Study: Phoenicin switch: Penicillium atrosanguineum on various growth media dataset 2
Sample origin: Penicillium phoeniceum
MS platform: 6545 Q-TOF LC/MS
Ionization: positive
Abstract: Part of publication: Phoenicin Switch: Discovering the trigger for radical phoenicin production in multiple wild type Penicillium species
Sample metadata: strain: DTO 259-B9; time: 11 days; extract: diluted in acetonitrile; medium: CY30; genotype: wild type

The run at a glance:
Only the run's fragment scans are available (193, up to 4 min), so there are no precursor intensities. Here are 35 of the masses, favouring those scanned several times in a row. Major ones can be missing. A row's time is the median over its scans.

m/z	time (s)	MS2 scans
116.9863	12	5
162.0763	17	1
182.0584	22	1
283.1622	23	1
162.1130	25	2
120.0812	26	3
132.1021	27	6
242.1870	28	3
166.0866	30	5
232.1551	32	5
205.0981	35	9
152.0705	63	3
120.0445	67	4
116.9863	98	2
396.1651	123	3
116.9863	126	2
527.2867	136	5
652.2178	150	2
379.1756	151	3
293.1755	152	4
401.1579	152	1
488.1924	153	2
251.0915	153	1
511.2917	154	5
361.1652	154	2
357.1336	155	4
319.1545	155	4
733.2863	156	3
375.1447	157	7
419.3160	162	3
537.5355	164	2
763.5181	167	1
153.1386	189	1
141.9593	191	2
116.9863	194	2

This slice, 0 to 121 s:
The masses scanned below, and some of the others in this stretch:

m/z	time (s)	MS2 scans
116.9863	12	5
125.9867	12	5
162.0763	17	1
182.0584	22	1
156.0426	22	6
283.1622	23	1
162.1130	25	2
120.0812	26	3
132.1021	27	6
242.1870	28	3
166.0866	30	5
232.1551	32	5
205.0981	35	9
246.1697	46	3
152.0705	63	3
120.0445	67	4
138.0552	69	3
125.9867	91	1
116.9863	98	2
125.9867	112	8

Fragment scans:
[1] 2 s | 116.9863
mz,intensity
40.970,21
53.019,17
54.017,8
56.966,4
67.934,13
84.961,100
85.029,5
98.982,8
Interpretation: Reads as inorganic or metal-containing ion.

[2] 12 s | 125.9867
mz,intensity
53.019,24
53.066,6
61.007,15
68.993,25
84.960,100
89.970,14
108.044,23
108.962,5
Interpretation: Reads as inorganic or metal-containing ion. A better scan would help confirm this.

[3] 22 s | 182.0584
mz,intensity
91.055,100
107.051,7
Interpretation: Ion formula probably C10H9NNaO+. Another ion of the same compound would help confirm this.
Peak assignments:
91.055 = C7H7+

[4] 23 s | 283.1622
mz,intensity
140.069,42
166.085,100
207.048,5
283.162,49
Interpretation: Ion formula probably C12H24N2NaO4+. Likely class: Carboxylic acids and derivatives.

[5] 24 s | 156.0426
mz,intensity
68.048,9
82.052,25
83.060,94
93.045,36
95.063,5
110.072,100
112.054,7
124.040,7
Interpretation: Ion formula probably C3H11NO4P+. A better scan would help confirm this. Some main peaks are unassigned, so the spectrum may be mixed.

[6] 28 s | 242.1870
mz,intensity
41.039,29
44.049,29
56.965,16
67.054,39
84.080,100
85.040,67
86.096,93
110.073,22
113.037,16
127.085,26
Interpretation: Ion C12H24N3O2+, likely [M+H]+ of C12H23N3O2; structure open. A better scan would help confirm this.
Peak assignments:
41.039 = C3H5+
44.049 = C2H6N+
67.054 = C5H7+
84.080 = C5H10N+
85.040 = C3H5N2O+
86.096 = C5H12N+
113.037 = C9H5+
127.085 = C6H11N2O+

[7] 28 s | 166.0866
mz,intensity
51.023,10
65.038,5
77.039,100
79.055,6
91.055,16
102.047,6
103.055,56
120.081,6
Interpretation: Level 2: Phenylalanine | C9H11NO2 | [M+H]+ | NC(Cc1ccccc1)C(=O)O.
Peak assignments:
51.023 = C4H3+
65.038 = C5H5+
77.039 = C6H5+ phenyl
79.055 = C6H7+ (*c1ccccc1)
91.055 = C7H7+ benzyl/tropylium
103.055 = C8H7+
120.081 = C8H10N+ phenylalanine immonium

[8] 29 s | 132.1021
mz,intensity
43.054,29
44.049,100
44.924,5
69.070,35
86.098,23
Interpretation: Ion C6H14NO2+, likely [M+H]+ of C6H13NO2; structure open.
Possible structures for C6H13NO2 [M+H]+ (probability):
Leucine, CC(C)CC(N)C(=O)O (32%)
Isoleucine, CCC(C)C(N)C(=O)O (13%)
other (55%)
Peak assignments:
43.054 = C3H7+
44.049 = C2H6N+
69.070 = C5H9+

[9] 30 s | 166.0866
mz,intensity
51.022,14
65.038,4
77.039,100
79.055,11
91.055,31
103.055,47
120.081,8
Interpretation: Neutral formula C9H11NO2 ([M+H]+); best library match Phenylalanine, SMILES NC(Cc1ccccc1)C(=O)O.
Peak assignments:
51.022 = C4H3+
65.038 = C5H5+
77.039 = C6H5+ phenyl
79.055 = C6H7+ (*c1ccccc1)
91.055 = C7H7+ benzyl/tropylium
103.055 = C8H7+
120.081 = C8H10N+ phenylalanine immonium

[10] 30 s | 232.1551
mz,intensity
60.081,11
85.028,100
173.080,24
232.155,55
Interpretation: [M]+ of CAR 4:0, C11H22NO4; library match, given at the level the spectrum supports. Branching and the place of the chain on the backbone are not determined. Belongs to acylcarnitine.
Peak assignments:
60.081 = C3H10N+
85.028 = C4H5O2+
173.080 = C8H13O4+
232.155 = precursor

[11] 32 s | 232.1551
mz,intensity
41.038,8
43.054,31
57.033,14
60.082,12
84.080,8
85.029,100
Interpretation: Ion formula probably C11H22NO4+. A better scan would help confirm this.
Peak assignments:
41.038 = C3H5+
43.054 = C3H7+
57.033 = C3H5O+
60.082 = C3H10N+
84.080 = C5H10N+
85.029 = C4H5O2+

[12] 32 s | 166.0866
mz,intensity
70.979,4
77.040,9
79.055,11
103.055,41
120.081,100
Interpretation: [M+H]+ of C9H11NO2: Phenylalanine, NC(Cc1ccccc1)C(=O)O. Likely class: Carboxylic acids and derivatives.
Possible structures for C9H11NO2 [M+H]+ (probability):
Phenylalanine, NC(Cc1ccccc1)C(=O)O (93%)
other (7%)
Peak assignments:
77.040 = C6H5+ phenyl
79.055 = C6H7+ (*c1ccccc1)
103.055 = C8H7+
120.081 = C8H10N+ phenylalanine immonium

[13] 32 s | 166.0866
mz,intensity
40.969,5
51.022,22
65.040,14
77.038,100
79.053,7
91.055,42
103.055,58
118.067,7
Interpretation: Phenylalanine, C9H11NO2, [M+H]+, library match (level 2). SMILES C(N)(Cc1ccccc1)C(=O)O. (Carboxylic acids and derivatives).
Peak assignments:
51.022 = C4H3+
65.040 = C5H5+
77.038 = C6H5+ phenyl
79.053 = C6H7+ (*c1ccccc1)
91.055 = C7H7+ benzyl/tropylium
103.055 = C8H7+

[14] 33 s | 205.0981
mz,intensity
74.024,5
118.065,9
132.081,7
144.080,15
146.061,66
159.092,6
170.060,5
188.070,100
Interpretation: [M+H]+, C11H12N2O2, NC(Cc1c[nH]c2ccccc12)C(=O)O, Tryptophan [level 2] The spectrum does not separate it from O=C(O)CNCc1c[nH]c2ccccc12.
Peak assignments:
74.024 = C2H4NO2+
118.065 = C8H8N+
132.081 = C9H10N+
144.080 = C10H10N+
146.061 = C9H8NO+
159.092 = C10H11N2+
170.060 = C11H8NO+
188.070 = C11H10NO2+

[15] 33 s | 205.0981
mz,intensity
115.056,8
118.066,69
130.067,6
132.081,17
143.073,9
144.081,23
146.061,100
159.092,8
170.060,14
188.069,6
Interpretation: Tryptophan, C11H12N2O2, [M+H]+, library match (level 2). SMILES NC(Cc1c[nH]c2ccccc12)C(=O)O.
Peak assignments:
115.056 = C9H7+
118.066 = C8H8N+ (*c1c[nH]c2ccccc12)
132.081 = C9H10N+ (*Cc1c[nH]c2ccccc12)
144.081 = C10H10N+
146.061 = C9H8NO+
159.092 = C10H11N2+ tryptophan immonium
170.060 = C11H8NO+
188.069 = C11H10NO2+

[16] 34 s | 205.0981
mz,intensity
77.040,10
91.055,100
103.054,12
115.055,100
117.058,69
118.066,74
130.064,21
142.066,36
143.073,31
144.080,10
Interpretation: Ion C11H13N2O2+, likely [M+H]+ of C11H12N2O2; structure open.
Peak assignments:
77.040 = C6H5+
91.055 = C7H7+
103.054 = C8H7+
115.055 = C9H7+
118.066 = C8H8N+
130.064 = C9H8N+
142.066 = C10H8N+
144.080 = C10H10N+

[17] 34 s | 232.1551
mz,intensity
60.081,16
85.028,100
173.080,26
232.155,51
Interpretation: CAR 4:0, C11H21NO4, [M+H]+; acylcarnitine by its class-specific fragments.
Peak assignments:
60.081 = C3H10N+
85.028 = C4H5O2+
173.080 = C8H13O4+
232.155 = precursor

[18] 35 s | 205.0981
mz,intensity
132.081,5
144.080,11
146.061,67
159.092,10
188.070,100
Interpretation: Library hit: Tryptophan; C11H12N2O2; [M+H]+; NC(Cc1c[nH]c2ccccc12)C(=O)O. The isomer O=C(O)CNCc1c[nH]c2ccccc12 fits about as well.
Peak assignments:
132.081 = C9H10N+
144.080 = C10H10N+
146.061 = C9H8NO+
159.092 = C10H11N2+
188.070 = C11H10NO2+

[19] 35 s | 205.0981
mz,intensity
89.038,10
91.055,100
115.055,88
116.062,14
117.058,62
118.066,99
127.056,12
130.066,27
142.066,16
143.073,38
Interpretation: [M+H]+ of Tryptophan (C11H12N2O2); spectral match. NC(Cc1c[nH]c2ccccc12)C(=O)O.
Peak assignments:
89.038 = C7H5+
91.055 = C7H7+
115.055 = C9H7+
118.066 = C8H8N+ (*c1c[nH]c2ccccc12)
130.066 = C9H8N+ indolylmethyl (quinolinium)
142.066 = C10H8N+

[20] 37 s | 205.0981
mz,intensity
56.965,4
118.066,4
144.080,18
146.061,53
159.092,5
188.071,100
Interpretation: Tryptophan, C11H12N2O2, [M+H]+, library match (level 2). SMILES NC(Cc1c[nH]c2ccccc12)C(=O)O Alternative with the same formula: O=C(O)CNCc1c[nH]c2ccccc12.
Peak assignments:
118.066 = C8H8N+
144.080 = C10H10N+
146.061 = C9H8NO+
159.092 = C10H11N2+
188.071 = C11H10NO2+

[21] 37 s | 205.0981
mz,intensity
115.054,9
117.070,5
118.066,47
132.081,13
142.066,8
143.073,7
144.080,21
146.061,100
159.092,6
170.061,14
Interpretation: [M+H]+, C11H12N2O2, NC(Cc1c[nH]c2ccccc12)C(=O)O, Tryptophan [level 2]. Compound class: Indoles and derivatives.
Peak assignments:
115.054 = C9H7+
117.070 = C9H9+
118.066 = C8H8N+ (*c1c[nH]c2ccccc12)
132.081 = C9H10N+ (*Cc1c[nH]c2ccccc12)
142.066 = C10H8N+
144.080 = C10H10N+
146.061 = C9H8NO+
159.092 = C10H11N2+ tryptophan immonium
170.061 = C11H8NO+

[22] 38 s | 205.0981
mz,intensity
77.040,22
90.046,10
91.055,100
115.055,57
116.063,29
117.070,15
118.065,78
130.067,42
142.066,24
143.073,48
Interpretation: Ion C11H13N2O2+, likely [M+H]+ of C11H12N2O2; structure open.
Peak assignments:
77.040 = C6H5+
91.055 = C7H7+
115.055 = C9H7+
117.070 = C9H9+
118.065 = C8H8N+
142.066 = C10H8N+

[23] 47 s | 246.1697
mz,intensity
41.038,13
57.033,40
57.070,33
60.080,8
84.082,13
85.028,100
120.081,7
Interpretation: Composition C12H24NO4+; not identified further. Likely class: Fatty Acyls.
Peak assignments:
41.038 = C3H5+
57.033 = C3H5O+
57.070 = C4H9+
60.080 = C3H10N+
84.082 = C5H10N+
85.028 = C4H5O2+
120.081 = C8H10N+

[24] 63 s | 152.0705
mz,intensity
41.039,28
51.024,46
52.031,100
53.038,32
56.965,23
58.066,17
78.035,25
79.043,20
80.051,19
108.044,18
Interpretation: Ion C8H10NO2+, likely [M+H]+ of C8H9NO2; structure open.
Possible structures for C8H9NO2 [M+H]+ (probability):
N-(4-methoxyphenyl)formamide, COc1ccc(NC=O)cc1 (6%)
N-methyl-1,3-benzodioxol-5-amine, CNc1ccc2c(c1)OCO2 (4%)
other (90%)
Peak assignments:
41.039 = C3H5+
51.024 = C4H3+
53.038 = C4H5+
78.035 = C5H4N+
80.051 = C5H6N+
108.044 = C6H6NO+

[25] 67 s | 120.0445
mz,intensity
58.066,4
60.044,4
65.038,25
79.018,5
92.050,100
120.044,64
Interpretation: [M+H-H2O]+ of C7H7NO2: 2-Aminobenzoic acid, Nc1ccccc1C(=O)O.
Possible structures for C7H7NO2 [M+H-H2O]+ (probability):
2-Aminobenzoic acid, Nc1ccccc1C(=O)O (93%)
other (7%)
Peak assignments:
65.038 = C5H5+
79.018 = C5H3O+
92.050 = C6H6N+
120.044 = precursor

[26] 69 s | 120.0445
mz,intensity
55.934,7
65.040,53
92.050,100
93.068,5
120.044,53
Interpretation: [M+H-H2O]+ of C7H7NO2, probably 2-Aminobenzoic acid, Nc1ccccc1C(=O)O.
Possible structures for C7H7NO2 [M+H-H2O]+ (probability):
2-Aminobenzoic acid, Nc1ccccc1C(=O)O (77%)
other (23%)
Peak assignments:
65.040 = C5H5+
92.050 = C6H6N+
120.044 = precursor

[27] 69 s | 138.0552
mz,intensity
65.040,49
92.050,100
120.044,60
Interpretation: Comes out with scan 25, and together they fit one molecule, C7H7NO2, as [M+H-H2O]+ there and [M+H]+ here. So this ion is probably C7H8NO2+.
Peak assignments:
65.040 = C5H5+
92.050 = C6H6N+
120.044 = C7H6NO+

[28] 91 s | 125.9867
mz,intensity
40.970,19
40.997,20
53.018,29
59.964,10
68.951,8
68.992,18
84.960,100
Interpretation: Reads as inorganic or metal-containing ion.

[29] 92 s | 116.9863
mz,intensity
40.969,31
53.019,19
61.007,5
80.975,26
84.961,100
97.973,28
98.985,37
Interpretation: Reads as inorganic or metal-containing ion.

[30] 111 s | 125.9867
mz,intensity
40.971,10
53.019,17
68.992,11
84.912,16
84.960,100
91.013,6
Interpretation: Reads as inorganic or metal-containing ion. A better scan would help confirm this.

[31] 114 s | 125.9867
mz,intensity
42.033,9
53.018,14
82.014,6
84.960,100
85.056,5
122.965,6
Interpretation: Reads as inorganic or metal-containing ion. A better scan would help confirm this.

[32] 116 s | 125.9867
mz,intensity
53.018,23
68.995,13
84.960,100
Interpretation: Reads as inorganic or metal-containing ion. A better scan would help confirm this.

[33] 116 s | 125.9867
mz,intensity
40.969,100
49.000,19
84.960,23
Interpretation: Reads as inorganic or metal-containing ion. A better scan would help confirm this.

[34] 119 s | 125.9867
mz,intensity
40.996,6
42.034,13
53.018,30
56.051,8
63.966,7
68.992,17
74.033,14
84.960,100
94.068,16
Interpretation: Reads as inorganic or metal-containing ion. A better scan would help confirm this.

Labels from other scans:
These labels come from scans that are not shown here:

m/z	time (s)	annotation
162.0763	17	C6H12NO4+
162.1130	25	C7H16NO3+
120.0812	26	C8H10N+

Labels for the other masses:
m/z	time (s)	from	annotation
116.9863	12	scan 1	probably an inorganic or metal-containing ion
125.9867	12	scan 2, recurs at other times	probably an inorganic or metal-containing ion (perhaps background, or a peak's tail)
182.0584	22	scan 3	tentatively C10H9NNaO+
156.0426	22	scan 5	tentatively C3H11NO4P+ (the spectrum may be mixed)
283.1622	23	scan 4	tentatively C12H24N2NaO4+
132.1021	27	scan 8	probably C6H13NO2 [M+H]+
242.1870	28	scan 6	probably C12H23N3O2 [M+H]+
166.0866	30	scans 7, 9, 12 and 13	putatively Phenylalanine, C9H11NO2 [M+H]+
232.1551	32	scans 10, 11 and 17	putatively CAR 4:0, C11H22NO4 [M]+
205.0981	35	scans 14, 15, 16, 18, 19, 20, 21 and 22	putatively Tryptophan or an isomer, C11H12N2O2 [M+H]+
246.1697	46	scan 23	C12H24NO4+
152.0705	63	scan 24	probably C8H9NO2 [M+H]+
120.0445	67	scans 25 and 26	2-Aminobenzoic acid, C7H7NO2 [M+H-H2O]+
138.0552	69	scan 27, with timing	probably [M+H]+ of the molecule that gives 120.0445 (2-Aminobenzoic acid)
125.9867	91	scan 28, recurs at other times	probably an inorganic or metal-containing ion (perhaps background, or a peak's tail)
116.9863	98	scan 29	probably an inorganic or metal-containing ion
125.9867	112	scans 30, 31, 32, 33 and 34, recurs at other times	probably an inorganic or metal-containing ion (perhaps background, or a peak's tail)

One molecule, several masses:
- At 67 s, 2 masses probably come from one molecule, 2-Aminobenzoic acid (C7H7NO2): 120.0445 [M+H-H2O]+ and 138.0552 [M+H]+.